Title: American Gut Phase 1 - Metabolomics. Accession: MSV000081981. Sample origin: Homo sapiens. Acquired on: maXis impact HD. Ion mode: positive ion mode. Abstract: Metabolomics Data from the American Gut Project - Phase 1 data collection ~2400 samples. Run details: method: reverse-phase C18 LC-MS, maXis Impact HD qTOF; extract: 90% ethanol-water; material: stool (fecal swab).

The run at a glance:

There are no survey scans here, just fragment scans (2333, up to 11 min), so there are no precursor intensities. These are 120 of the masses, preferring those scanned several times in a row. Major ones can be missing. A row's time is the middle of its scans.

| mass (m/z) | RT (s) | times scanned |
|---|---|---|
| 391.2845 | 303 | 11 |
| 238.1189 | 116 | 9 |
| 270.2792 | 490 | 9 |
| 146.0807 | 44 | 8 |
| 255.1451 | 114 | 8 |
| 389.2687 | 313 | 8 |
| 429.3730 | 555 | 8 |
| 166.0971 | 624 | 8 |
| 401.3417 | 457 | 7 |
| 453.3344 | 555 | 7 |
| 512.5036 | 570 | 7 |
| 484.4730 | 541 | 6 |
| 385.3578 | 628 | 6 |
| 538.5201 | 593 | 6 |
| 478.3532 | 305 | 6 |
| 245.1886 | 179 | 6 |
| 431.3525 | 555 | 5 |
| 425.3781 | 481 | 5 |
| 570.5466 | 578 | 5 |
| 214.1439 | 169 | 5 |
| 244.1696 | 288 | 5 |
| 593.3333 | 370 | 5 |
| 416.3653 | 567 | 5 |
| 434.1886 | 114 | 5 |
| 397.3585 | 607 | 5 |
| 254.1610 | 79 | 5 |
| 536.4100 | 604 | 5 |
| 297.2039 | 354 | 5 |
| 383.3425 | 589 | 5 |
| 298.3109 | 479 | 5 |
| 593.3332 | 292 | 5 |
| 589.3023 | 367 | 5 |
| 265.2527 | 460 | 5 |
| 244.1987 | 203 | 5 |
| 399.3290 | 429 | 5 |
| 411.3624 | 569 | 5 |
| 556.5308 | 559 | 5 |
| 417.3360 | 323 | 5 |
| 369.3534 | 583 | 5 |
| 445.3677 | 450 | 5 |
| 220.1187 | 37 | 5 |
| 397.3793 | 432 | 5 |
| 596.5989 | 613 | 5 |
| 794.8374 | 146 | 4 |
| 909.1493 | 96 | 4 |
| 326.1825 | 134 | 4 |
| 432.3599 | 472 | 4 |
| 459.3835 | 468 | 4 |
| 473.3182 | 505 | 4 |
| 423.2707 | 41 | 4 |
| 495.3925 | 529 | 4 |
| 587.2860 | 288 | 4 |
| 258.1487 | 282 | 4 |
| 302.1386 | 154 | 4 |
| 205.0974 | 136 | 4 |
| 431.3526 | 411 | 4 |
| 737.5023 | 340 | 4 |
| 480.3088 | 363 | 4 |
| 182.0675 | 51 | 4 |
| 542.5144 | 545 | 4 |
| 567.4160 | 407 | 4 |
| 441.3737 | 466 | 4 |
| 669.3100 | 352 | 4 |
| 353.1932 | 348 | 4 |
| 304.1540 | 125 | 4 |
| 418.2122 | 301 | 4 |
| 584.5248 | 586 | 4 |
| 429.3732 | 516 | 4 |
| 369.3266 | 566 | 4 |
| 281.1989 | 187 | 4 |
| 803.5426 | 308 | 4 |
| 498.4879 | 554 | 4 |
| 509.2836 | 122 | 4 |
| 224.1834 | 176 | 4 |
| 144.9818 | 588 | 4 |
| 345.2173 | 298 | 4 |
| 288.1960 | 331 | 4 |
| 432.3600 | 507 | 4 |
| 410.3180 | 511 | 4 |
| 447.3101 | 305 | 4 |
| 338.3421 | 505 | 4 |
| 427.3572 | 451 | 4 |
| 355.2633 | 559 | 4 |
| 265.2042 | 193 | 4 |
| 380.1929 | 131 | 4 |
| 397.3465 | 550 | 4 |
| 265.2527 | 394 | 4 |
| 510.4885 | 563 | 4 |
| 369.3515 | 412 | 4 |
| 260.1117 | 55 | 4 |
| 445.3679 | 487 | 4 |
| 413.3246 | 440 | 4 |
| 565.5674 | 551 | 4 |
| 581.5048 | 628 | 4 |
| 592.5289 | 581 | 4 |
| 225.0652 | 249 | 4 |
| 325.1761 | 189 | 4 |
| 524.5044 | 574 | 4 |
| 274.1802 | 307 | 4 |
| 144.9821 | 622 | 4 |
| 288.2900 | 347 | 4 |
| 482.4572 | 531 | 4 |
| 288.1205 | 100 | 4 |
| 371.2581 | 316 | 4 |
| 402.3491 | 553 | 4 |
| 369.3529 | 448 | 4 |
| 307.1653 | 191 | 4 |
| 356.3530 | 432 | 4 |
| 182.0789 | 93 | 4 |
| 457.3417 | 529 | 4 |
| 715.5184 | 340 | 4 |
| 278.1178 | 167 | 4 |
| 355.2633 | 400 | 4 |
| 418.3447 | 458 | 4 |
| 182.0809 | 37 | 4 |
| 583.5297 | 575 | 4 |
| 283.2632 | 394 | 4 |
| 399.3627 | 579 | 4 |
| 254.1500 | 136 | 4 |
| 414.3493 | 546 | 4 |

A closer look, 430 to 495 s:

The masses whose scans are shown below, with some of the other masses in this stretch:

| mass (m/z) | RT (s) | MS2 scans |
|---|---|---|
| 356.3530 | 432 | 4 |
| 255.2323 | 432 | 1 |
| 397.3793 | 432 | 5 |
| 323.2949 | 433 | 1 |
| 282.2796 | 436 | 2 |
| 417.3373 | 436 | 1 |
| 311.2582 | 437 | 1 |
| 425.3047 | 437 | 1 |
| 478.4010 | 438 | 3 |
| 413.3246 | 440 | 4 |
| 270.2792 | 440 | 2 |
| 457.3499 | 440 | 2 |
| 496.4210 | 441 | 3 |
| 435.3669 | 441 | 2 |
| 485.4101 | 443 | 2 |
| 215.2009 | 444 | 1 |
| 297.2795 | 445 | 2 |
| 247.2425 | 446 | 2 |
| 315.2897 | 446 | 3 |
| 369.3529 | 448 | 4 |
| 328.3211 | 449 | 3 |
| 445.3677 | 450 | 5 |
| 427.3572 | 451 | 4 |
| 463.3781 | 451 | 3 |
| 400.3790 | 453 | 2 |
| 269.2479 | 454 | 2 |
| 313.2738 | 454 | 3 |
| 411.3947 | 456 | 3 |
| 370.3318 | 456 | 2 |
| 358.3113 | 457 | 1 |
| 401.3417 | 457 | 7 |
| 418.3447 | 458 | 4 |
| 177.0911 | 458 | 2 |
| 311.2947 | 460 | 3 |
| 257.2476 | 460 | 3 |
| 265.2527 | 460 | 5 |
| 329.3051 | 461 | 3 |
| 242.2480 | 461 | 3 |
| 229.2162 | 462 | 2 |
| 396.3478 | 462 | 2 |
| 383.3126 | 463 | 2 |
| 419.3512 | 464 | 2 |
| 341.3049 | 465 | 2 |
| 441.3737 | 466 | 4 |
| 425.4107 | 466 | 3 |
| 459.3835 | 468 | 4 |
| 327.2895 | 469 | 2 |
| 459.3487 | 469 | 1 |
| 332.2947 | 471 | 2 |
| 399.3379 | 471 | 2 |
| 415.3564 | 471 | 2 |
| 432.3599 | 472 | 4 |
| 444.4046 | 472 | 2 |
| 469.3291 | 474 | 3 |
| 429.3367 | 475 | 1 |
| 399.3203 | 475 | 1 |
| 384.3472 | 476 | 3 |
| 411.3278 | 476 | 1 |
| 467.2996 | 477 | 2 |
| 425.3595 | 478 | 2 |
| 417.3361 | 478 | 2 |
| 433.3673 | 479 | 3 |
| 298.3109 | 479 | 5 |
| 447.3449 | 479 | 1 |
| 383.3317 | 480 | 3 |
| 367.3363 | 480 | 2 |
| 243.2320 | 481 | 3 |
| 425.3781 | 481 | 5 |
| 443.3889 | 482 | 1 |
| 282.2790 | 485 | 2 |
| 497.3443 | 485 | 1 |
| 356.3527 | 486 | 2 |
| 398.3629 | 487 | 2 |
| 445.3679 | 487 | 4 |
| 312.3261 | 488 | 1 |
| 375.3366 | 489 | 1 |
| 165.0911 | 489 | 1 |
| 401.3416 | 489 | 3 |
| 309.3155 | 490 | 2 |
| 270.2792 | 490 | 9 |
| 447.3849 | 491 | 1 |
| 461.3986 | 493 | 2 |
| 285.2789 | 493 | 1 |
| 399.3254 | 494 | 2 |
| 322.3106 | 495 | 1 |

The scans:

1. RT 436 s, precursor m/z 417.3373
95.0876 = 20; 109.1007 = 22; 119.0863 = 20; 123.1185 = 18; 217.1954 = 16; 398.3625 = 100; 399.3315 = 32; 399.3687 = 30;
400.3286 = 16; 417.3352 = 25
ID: Ion formula C27H45O3+; adduct and structure open. Some main peaks are unassigned, so the spectrum may be mixed.

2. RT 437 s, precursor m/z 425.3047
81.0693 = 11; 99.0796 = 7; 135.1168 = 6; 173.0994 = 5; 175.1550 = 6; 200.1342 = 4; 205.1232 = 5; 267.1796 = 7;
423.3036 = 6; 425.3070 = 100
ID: Ion formula probably C28H41O3+.

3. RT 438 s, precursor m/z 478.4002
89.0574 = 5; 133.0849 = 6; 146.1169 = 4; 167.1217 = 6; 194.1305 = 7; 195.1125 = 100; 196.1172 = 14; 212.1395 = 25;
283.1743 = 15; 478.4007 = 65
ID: Ion formula probably C28H52N3O3+.
Annotated peaks: 478.4007 precursor | 212.1395 C10H18N3O2+ | 195.1125 C10H15N2O2+

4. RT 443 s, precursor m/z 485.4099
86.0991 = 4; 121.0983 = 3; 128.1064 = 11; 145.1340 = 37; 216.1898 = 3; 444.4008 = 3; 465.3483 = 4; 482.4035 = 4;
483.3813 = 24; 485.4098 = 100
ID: Ion formula probably C31H53N2O2+.
Structure candidates for C31H54N2O3 [M+H-H2O]+, most likely first: CC(=O)NCCCCCNC(=O)CCC(C)C1CCC2C3CCC4CC(O)CCC4(C)C3CCC12C (in silico), p=0.21 | not listed, p=0.79
Annotated peaks: 485.4098 precursor | 145.1340 C7H17N2O+ | 128.1064 C7H14NO+

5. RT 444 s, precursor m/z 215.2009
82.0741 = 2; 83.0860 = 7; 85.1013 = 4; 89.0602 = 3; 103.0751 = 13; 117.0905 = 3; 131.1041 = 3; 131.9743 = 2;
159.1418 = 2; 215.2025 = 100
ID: Candidate ion formulas, none certain: C13H27O2+, score 0.60. If right, neutral C13H26O2, [M+H]+. If C13H27O2+: peaks explained: 117.0905 C6H13O2+, 103.0751 C5H11O2+, 85.1013 C6H13+, 83.0860 C6H11+. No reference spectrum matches.

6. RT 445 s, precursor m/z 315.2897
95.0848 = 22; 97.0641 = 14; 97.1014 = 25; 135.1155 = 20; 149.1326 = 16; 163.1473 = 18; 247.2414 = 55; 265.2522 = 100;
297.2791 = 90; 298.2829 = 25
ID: Likely formula C19H38O3 ([M+H]+, ion C19H39O3+).
Structure candidates for C19H38O3 [M+H]+, most likely first: methyl 10-hydroxyoctadecanoate, CCCCCCCCC(O)CCCCCCCCC(=O)OC, p=0.15 | methyl 11-hydroxyoctadecanoate, CCCCCCCC(O)CCCCCCCCCC(=O)OC, p=0.11 | Methyl 12-hydroxyoctadecanoate, CCCCCCC(O)CCCCCCCCCCC(=O)OC, p=0.09 | methyl 13-hydroxyoctadecanoate, CCCCCC(O)CCCCCCCCCCCC(=O)OC, p=0.09 | methyl (9R)-9-hydroxyoctadecanoate, CCCCCCCCCC(O)CCCCCCCC(=O)OC, p=0.09 | not listed, p=0.47
Annotated peaks: 297.2791 C19H37O2+ loss of H2O | 265.2522 C18H33O+ | 247.2414 C18H31+ | 163.1473 C12H19+ | 149.1326 C11H17+ | 97.1014 C7H13+ | 97.0641 C6H9O+ | 95.0848 C7H11+

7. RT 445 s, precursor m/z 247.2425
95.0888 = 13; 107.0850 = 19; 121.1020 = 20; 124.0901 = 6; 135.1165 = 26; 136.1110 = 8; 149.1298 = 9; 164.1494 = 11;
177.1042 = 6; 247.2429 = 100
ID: Ion formula probably C18H31+.

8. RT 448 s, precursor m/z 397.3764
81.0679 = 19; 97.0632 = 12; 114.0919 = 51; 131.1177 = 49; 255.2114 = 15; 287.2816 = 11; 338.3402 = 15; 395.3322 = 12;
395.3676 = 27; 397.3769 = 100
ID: Fragments with one fitting formula: 131.1177 C6H15N2O+. Formula: undetermined. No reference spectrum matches.

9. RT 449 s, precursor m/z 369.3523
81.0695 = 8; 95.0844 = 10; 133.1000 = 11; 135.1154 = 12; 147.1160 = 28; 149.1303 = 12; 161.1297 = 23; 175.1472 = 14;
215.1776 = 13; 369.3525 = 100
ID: Tentatively Cholesterol, CC(C)CCCC(C)C1CCC2C3CC=C4CC(O)CCC4(C)C3CCC12C or a related isomer (C27H46O, [M+H-H2O]+).

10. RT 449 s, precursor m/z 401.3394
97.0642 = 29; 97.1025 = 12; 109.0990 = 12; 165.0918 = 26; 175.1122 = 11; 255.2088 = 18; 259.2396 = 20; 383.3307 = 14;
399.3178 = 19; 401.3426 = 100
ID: Ion formula probably C27H45O2+. A better scan would help confirm this.

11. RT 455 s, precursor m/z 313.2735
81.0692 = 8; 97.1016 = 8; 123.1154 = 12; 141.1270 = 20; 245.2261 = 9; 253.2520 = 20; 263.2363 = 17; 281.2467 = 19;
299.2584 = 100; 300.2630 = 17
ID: Likely formula C19H36O3 ([M+H]+, ion C19H37O3+). Class: Fatty Acyls.
Annotated peaks: 299.2584 C18H35O3+ loss of CH2 | 281.2467 C18H33O2+ loss of CH4O | 263.2363 C18H31O+ | 253.2520 C17H33O+ loss of C2H4O2 | 245.2261 C18H29+ | 141.1270 C9H17O+ | 97.1016 C7H13+ | 81.0692 C6H9+

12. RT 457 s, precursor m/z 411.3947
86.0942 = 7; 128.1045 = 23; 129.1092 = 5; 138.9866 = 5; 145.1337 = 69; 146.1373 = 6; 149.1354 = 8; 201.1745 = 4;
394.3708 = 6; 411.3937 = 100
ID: Likely formula C25H50N2O2 ([M+H]+, ion C25H51N2O2+).
Structure candidates for C25H50N2O2 [M+H]+, most likely first: CCCCCCCCCCCCCCCCCC(=O)NCCCCCNC(C)=O (in silico), p=0.15 | N-(3-morpholin-2-ylpropyl)octadecanamide, CCCCCCCCCCCCCCCCCC(=O)NCCCC1CNCCO1, p=0.05 | N-[(5S)-6-amino-5-methyl-6-oxohexyl]octadecanamide, CCCCCCCCCCCCCCCCCC(=O)NCCCCC(C)C(N)=O, p=0.05 | not listed, p=0.75
Annotated peaks: 411.3937 precursor | 145.1337 C7H17N2O+

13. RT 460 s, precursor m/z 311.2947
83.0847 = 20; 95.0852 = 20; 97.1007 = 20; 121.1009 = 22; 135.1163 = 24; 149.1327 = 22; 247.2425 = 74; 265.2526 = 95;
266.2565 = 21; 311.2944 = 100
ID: Ion formula C20H39O2+; adduct and structure open.
Annotated peaks: 311.2944 precursor | 265.2526 C18H33O+ loss of C2H6O | 247.2425 C18H31+ | 149.1327 C11H17+ | 135.1163 C10H15+ | 121.1009 C9H13+ | 97.1007 C7H13+ | 95.0852 C7H11+ | 83.0847 C6H11+

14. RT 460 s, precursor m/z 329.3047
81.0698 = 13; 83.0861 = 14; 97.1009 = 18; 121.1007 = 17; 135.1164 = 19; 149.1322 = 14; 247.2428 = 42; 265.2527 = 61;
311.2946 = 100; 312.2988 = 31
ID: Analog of Methyl 12-hydroxyoctadecanoate (CCCCCCC(O)CCCCCCCCCCC(=O)OC); mass difference +14.0157, +CH2. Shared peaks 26, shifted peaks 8. Likely C20H40O3, observed as [M+H]+. Suggests one more CH2 (methylated form or homolog). The scaffold is a hypothesis.
Annotated peaks: 311.2946 C20H39O2+ loss of H2O | 265.2527 C18H33O+ | 247.2428 C18H31+ | 149.1322 C11H17+ | 135.1164 C10H15+ | 121.1007 C9H13+ | 97.1009 C7H13+ | 83.0861 C6H11+ | 81.0698 C6H9+

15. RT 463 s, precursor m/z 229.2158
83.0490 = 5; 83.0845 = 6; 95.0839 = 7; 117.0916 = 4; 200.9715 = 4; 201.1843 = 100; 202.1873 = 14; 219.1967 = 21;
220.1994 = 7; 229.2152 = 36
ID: Tentatively Ethyl dodecanoate, CCCCCCCCCCCC(=O)OCC or a related isomer (C14H28O2, [M+H]+). A better scan would help confirm this.
Structure candidates for C14H28O2 [M+H]+, most likely first: Ethyl dodecanoate, CCCCCCCCCCCC(=O)OCC, p=0.29 | not listed, p=0.71
Annotated peaks: 229.2152 precursor | 201.1843 C12H25O2+ loss of C2H4 | 117.0916 C6H13O2+ | 83.0845 C6H11+ | 83.0490 C5H7O+

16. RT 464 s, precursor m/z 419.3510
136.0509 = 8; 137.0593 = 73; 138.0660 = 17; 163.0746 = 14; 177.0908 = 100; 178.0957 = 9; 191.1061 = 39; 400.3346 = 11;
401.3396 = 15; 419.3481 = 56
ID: Ion formula C27H47O3+; adduct and structure open.
Annotated peaks: 419.3481 precursor | 401.3396 C27H45O2+ loss of H2O | 400.3346 C27H44O2+• | 191.1061 C12H15O2+ | 177.0908 C11H13O2+ | 163.0746 C10H11O2+ | 137.0593 C8H9O2+

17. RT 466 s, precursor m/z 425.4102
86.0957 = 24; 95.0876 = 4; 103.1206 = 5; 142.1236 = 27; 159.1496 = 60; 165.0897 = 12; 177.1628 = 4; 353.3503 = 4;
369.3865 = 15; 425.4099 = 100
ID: Fragments with one fitting formula: 159.1496 C8H19N2O+. Formula: undetermined. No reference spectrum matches.

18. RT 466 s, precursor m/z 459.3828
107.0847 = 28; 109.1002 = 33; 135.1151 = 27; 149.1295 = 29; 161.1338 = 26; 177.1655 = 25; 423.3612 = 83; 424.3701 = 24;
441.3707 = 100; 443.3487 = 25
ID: Ion formula C30H51O3+; adduct and structure open.
Annotated peaks: 441.3707 C30H49O2+ loss of H2O | 424.3701 C30H48O+• | 423.3612 C30H47O+ loss of 2 H2O | 109.1002 C8H13+ | 107.0847 C8H11+

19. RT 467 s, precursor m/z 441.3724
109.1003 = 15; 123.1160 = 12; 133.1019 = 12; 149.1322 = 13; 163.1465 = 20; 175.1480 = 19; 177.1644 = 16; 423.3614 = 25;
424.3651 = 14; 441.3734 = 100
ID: Likely formula C30H48O2 ([M+H]+, ion C30H49O2+).
Annotated peaks: 441.3734 precursor | 423.3614 C30H47O+ loss of H2O | 177.1644 C13H21+ | 175.1480 C13H19+ | 149.1322 C11H17+ | 123.1160 C9H15+ | 109.1003 C8H13+

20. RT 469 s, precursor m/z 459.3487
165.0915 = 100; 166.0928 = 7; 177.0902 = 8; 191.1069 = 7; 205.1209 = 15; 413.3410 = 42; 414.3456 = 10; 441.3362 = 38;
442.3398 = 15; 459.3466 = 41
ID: Ion formula C29H47O4+; adduct and structure open.
Structure candidates for C29H46O4 [M+H]+, most likely first: CC(=CCCC(C)CCCC(C)CCCC1(C)CCc2c(C)c(O)c(C)c(C)c2O1)C(=O)O (in silico), p=0.14 | Cc1c(C)c2c(c(C=O)c1O)CCC(C)(C(=O)CCC(C)CCCC(C)CCCC(C)C)O2, p=0.10 | not listed, p=0.76
Annotated peaks: 459.3466 precursor | 441.3362 C29H45O3+ loss of H2O | 413.3410 C28H45O2+ loss of CH2O2 | 191.1069 C12H15O2+ | 177.0902 C11H13O2+ | 165.0915 C10H13O2+

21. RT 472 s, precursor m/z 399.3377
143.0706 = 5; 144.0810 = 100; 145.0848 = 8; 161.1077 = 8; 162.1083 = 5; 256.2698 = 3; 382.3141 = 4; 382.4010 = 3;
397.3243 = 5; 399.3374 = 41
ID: Candidate ion formulas, none certain: C26H43N2O+, score 0.63. If right, neutral C26H42N2O, [M+H]+. If C26H43N2O+: fragments: 161.1077 C10H13N2+, 144.0810 C10H10N+. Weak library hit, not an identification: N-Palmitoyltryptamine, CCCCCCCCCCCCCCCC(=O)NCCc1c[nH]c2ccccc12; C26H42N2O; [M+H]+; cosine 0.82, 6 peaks.

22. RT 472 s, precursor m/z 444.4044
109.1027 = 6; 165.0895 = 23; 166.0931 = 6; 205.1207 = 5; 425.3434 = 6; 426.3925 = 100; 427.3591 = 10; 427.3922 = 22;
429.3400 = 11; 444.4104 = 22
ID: Ion formula C26H54NO4+; adduct and structure open.
Annotated peaks: 426.3925 C26H52NO3+ loss of H2O

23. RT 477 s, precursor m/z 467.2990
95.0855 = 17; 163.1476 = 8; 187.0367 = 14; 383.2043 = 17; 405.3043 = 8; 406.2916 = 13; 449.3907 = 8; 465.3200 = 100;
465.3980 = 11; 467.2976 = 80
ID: Fragments with one fitting formula: 163.1476 C12H19+, 95.0855 C7H11+. Formula: undetermined. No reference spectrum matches.

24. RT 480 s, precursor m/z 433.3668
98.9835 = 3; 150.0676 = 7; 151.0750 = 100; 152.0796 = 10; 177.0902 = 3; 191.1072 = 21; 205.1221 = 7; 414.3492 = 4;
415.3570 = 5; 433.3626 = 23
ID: Likely formula C28H48O3 ([M+H]+, ion C28H49O3+). Class: Prenol lipids.
Annotated peaks: 433.3626 precursor | 415.3570 C28H47O2+ loss of H2O | 205.1221 C13H17O2+ | 191.1072 C12H15O2+ | 151.0750 C9H11O2+

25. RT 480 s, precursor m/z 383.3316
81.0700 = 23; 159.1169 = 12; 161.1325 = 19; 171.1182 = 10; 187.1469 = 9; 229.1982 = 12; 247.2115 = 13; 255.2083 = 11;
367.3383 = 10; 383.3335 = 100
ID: Fragments with one fitting formula: 161.1325 C12H17+, 159.1169 C12H15+, 81.0700 C6H9+. Formula: undetermined. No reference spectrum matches.

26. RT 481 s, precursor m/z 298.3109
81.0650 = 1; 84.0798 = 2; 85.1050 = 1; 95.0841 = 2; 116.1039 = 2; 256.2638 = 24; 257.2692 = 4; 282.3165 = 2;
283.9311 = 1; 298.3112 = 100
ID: Likely formula C19H39NO ([M+H]+, ion C19H40NO+).
Structure candidates for C19H39NO [M+H]+, most likely first: Hexadecanoic acid propylamide, CCCCCCCCCCCCCCCC(=O)NCCC, p=0.15 | Palmitoylisopropylamide, CCCCCCCCCCCCCCCC(=O)NC(C)C, p=0.04 | not listed, p=0.81
Annotated peaks: 298.3112 precursor | 256.2638 C16H34NO+ loss of C3H6 | 84.0798 C5H10N+

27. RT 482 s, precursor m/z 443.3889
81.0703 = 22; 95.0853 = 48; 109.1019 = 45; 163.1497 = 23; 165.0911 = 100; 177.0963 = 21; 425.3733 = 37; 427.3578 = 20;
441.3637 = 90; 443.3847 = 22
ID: Ion formula C30H51O2+; adduct and structure open.

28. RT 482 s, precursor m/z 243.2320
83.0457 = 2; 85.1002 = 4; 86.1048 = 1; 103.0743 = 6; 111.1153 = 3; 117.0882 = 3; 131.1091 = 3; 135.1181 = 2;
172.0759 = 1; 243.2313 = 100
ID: Likely formula C15H30O2 ([M+H]+, ion C15H31O2+).

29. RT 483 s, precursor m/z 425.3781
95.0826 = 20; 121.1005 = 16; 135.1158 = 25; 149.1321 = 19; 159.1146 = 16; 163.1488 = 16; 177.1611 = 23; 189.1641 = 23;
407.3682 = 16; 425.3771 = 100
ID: Ion formula C30H49O+; adduct and structure open.
Annotated peaks: 425.3771 precursor | 407.3682 C30H47+ loss of H2O | 189.1641 C14H21+ | 163.1488 C12H19+ | 149.1321 C11H17+ | 135.1158 C10H15+ | 121.1005 C9H13+

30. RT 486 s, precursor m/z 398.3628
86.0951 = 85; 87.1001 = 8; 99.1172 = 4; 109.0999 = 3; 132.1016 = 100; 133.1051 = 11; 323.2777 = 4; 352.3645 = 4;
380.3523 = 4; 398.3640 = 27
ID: Likely formula C24H47NO3 ([M+H]+, ion C24H48NO3+). A better scan would help confirm this.
Structure candidates for C24H47NO3 [M+H]+, most likely first: 4-methyl-2-(octadecanoylamino)pentanoic acid, CCCCCCCCCCCCCCCCCC(=O)NC(CC(C)C)C(=O)O, p=0.28 | 2-(octadecanoylamino)hexanoic acid, CCCCCCCCCCCCCCCCCC(=O)NC(CCCC)C(=O)O, p=0.16 | not listed, p=0.56
Annotated peaks: 398.3640 precursor | 132.1016 C6H14NO2+ | 99.1172 C7H15+

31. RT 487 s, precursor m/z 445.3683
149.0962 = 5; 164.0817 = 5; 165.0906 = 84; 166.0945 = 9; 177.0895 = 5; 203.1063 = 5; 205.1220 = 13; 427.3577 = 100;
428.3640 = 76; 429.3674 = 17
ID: Ion formula C29H49O3+; adduct and structure open. Class: Prenol lipids.
Annotated peaks: 428.3640 C29H48O2+• | 427.3577 C29H47O2+ loss of H2O | 205.1220 C13H17O2+ | 203.1063 C13H15O2+ | 165.0906 C10H13O2+ | 149.0962 C10H13O+

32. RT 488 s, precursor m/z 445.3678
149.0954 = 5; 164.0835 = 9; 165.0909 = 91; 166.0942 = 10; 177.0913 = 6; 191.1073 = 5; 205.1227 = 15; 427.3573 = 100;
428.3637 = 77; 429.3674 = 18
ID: Ion formula C29H49O3+; adduct and structure open.
Annotated peaks: 428.3637 C29H48O2+• | 427.3573 C29H47O2+ loss of H2O | 205.1227 C13H17O2+ | 191.1073 C12H15O2+ | 177.0913 C11H13O2+ | 165.0909 C10H13O2+ | 149.0954 C10H13O+

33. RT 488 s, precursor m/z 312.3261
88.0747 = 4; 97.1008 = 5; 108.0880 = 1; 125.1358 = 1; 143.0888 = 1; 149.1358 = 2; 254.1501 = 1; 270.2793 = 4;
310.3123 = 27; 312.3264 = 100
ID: Ion formula C20H42NO+; adduct and structure open. A better scan would help confirm this.

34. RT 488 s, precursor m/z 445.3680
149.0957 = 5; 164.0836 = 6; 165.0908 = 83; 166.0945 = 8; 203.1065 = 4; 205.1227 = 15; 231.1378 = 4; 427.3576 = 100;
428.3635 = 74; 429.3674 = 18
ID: Ion formula C29H49O3+; adduct and structure open. Class: Prenol lipids.
Annotated peaks: 428.3635 C29H48O2+• | 427.3576 C29H47O2+ loss of H2O | 231.1378 C15H19O2+ | 205.1227 C13H17O2+ | 203.1065 C13H15O2+ | 165.0908 C10H13O2+ | 149.0957 C10H13O+

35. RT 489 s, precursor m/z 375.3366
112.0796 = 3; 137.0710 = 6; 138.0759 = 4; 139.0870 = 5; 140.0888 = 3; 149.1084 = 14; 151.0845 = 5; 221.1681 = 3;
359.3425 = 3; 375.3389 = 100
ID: Fragments with one fitting formula: 139.0870 C7H11N2O+, 137.0710 C7H9N2O+. Formula: undetermined. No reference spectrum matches.

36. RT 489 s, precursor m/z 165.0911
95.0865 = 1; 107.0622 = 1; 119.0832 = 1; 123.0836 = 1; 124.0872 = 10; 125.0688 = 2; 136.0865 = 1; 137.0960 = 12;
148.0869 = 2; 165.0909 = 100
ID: Likely formula C10H12O2 ([M+H]+, ion C10H13O2+).
Annotated peaks: 165.0909 precursor | 137.0960 C9H13O+ loss of CO

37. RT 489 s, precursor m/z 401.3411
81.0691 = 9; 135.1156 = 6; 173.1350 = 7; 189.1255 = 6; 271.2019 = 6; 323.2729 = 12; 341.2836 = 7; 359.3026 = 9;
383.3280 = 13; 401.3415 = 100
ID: Ion formula C27H45O2+; adduct and structure open.

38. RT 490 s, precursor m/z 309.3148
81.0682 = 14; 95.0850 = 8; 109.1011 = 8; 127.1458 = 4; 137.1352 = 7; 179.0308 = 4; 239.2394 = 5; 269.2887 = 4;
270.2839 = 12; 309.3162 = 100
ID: Ion formula C21H41O+; adduct and structure open. A better scan would help confirm this.

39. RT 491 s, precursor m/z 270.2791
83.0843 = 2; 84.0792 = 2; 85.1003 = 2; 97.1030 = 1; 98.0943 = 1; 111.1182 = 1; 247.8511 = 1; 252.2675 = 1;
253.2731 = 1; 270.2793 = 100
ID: Ion formula C17H36NO+; adduct and structure open. A better scan would help confirm this.

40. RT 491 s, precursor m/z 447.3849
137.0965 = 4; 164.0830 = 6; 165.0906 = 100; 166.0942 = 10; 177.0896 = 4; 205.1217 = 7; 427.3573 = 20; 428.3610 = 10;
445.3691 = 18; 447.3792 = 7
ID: Tentatively Cc1c(C)c2c(c(C)c1O)CCC(C)(CCCC(C)CC(O)CC(C)CCCC(C)C)O2 or a related isomer (C29H50O3, [M+H]+).
Annotated peaks: 447.3792 precursor | 205.1217 C13H17O2+ | 165.0906 C10H13O2+ | 137.0965 C9H13O+

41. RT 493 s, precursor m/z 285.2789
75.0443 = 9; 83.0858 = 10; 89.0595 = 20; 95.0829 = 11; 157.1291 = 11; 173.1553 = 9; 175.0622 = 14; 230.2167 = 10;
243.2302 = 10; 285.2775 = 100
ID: Likely formula C18H36O2 ([M+H]+, ion C18H37O2+).

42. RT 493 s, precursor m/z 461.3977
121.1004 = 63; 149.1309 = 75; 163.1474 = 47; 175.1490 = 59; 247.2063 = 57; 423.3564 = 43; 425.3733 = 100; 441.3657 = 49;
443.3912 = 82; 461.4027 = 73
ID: Ion formula C30H53O3+; adduct and structure open. A better scan would help confirm this.

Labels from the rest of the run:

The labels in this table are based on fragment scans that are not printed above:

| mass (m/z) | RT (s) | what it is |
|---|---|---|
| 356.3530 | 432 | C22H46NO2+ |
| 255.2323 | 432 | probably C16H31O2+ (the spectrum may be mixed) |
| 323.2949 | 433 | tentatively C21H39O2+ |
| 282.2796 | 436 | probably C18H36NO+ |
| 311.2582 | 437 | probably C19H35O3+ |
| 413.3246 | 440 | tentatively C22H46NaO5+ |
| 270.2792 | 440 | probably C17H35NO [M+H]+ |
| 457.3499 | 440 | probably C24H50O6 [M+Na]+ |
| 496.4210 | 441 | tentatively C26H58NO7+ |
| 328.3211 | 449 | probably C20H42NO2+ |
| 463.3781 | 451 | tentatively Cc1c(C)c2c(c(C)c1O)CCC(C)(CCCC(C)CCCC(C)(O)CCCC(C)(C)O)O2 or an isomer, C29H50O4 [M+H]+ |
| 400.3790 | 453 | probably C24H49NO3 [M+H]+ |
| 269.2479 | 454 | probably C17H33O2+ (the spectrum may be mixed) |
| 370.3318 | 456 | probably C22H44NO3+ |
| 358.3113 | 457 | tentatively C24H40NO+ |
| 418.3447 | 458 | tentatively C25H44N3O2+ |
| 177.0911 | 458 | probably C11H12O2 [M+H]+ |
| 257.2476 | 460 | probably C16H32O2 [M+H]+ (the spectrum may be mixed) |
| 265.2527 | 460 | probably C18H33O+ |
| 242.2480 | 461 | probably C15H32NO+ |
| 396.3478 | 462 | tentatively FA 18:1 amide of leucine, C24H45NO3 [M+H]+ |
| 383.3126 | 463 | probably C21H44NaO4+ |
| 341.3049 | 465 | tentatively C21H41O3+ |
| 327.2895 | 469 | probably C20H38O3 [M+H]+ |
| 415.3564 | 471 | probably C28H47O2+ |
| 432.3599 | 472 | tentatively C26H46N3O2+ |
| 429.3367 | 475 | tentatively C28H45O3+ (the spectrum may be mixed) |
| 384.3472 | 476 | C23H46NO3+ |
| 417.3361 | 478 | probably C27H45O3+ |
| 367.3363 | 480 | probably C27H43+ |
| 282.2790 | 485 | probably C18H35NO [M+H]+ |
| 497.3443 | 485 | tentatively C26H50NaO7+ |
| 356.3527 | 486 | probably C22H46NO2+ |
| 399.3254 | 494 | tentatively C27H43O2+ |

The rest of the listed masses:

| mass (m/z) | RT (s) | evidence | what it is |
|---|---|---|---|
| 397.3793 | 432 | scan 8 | not assigned |
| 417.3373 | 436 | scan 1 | probably C27H45O3+ (the spectrum may be mixed) |
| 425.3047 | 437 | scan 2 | tentatively C28H41O3+ |
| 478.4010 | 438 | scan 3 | tentatively C28H52N3O3+ |
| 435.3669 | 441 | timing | probably [M+H]+ of the molecule that gives 457.3499 (C24H50O6) |
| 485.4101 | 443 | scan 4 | tentatively C31H53N2O2+ |
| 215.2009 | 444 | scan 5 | not assigned |
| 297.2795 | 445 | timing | probably [M+H-H2O]+ of the molecule that gives 315.2897 (C19H38O3) |
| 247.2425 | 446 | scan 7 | tentatively C18H31+ |
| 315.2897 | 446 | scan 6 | probably C19H38O3 [M+H]+ |
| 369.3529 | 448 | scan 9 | tentatively Cholesterol or an isomer, C27H46O [M+H-H2O]+ |
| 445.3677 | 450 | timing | probably [M+H-H2O]+ of the molecule that gives 463.3781 (C29H50O4) |
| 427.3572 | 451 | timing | probably [M+H-2H2O]+ of the molecule that gives 463.3781 (C29H50O4) |
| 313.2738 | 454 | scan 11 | probably C19H36O3 [M+H]+ |
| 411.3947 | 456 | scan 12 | probably C25H50N2O2 [M+H]+ |
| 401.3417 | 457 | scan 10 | tentatively C27H45O2+ |
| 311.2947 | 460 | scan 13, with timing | probably [M+H-H2O]+ of the molecule that gives 329.3051 (C20H40O3) |
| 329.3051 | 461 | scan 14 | probably C20H40O3 [M+H]+ |
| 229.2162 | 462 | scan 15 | tentatively Ethyl dodecanoate or an isomer, C14H28O2 [M+H]+ |
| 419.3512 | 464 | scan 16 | C27H47O3+ |
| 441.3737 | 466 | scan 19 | probably C30H48O2 [M+H]+ |
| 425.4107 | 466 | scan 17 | not assigned |
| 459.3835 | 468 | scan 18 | C30H51O3+ |
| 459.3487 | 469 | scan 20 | C29H47O4+ |
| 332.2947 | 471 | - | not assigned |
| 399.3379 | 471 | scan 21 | not assigned |
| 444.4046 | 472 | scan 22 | C26H54NO4+ |
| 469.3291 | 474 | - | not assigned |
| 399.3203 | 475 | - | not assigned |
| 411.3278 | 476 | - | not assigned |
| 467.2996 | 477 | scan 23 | not assigned |
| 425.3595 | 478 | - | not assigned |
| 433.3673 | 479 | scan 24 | probably C28H48O3 [M+H]+ |
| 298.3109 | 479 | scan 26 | probably C19H39NO [M+H]+ |
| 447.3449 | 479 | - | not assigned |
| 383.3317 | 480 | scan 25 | not assigned |
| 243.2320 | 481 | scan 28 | probably C15H30O2 [M+H]+ |
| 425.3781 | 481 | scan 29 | C30H49O+ |
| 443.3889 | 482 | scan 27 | probably C30H51O2+ |
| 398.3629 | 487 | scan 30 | probably C24H47NO3 [M+H]+ |
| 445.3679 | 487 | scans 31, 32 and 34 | C29H49O3+ |
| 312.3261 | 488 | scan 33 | probably C20H42NO+ |
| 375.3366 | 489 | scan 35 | not assigned |
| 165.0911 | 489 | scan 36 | probably C10H12O2 [M+H]+ |
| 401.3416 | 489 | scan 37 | probably C27H45O2+ |
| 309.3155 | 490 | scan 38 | probably C21H41O+ |
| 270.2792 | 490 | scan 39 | probably C17H36NO+ |
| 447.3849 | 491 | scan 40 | tentatively Cc1c(C)c2c(c(C)c1O)CCC(C)(CCCC(C)CC(O)CC(C)CCCC(C)C)O2 or an isomer, C29H50O3 [M+H]+ |
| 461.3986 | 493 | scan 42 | probably C30H53O3+ |
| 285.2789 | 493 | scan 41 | probably C18H36O2 [M+H]+ |
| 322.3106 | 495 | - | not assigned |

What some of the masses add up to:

- At 440 s, 2 masses probably come from one molecule, C24H50O6: 457.3499 [M+Na]+ and 435.3669 [M+H]+.
- At 446 s, 2 masses probably come from one molecule, C19H38O3: 315.2897 [M+H]+ and 297.2795 [M+H-H2O]+.
- At 451 s, 3 masses probably come from one molecule, tentatively Cc1c(C)c2c(c(C)c1O)CCC(C)(CCCC(C)CCCC(C)(O)CCCC(C)(C)O)O2 or an isomer (C29H50O4): 463.3781 [M+H]+, 445.3677 [M+H-H2O]+ and 427.3572 [M+H-2H2O]+.
- At 461 s, 2 masses probably come from one molecule, C20H40O3: 329.3051 [M+H]+ and 311.2947 [M+H-H2O]+.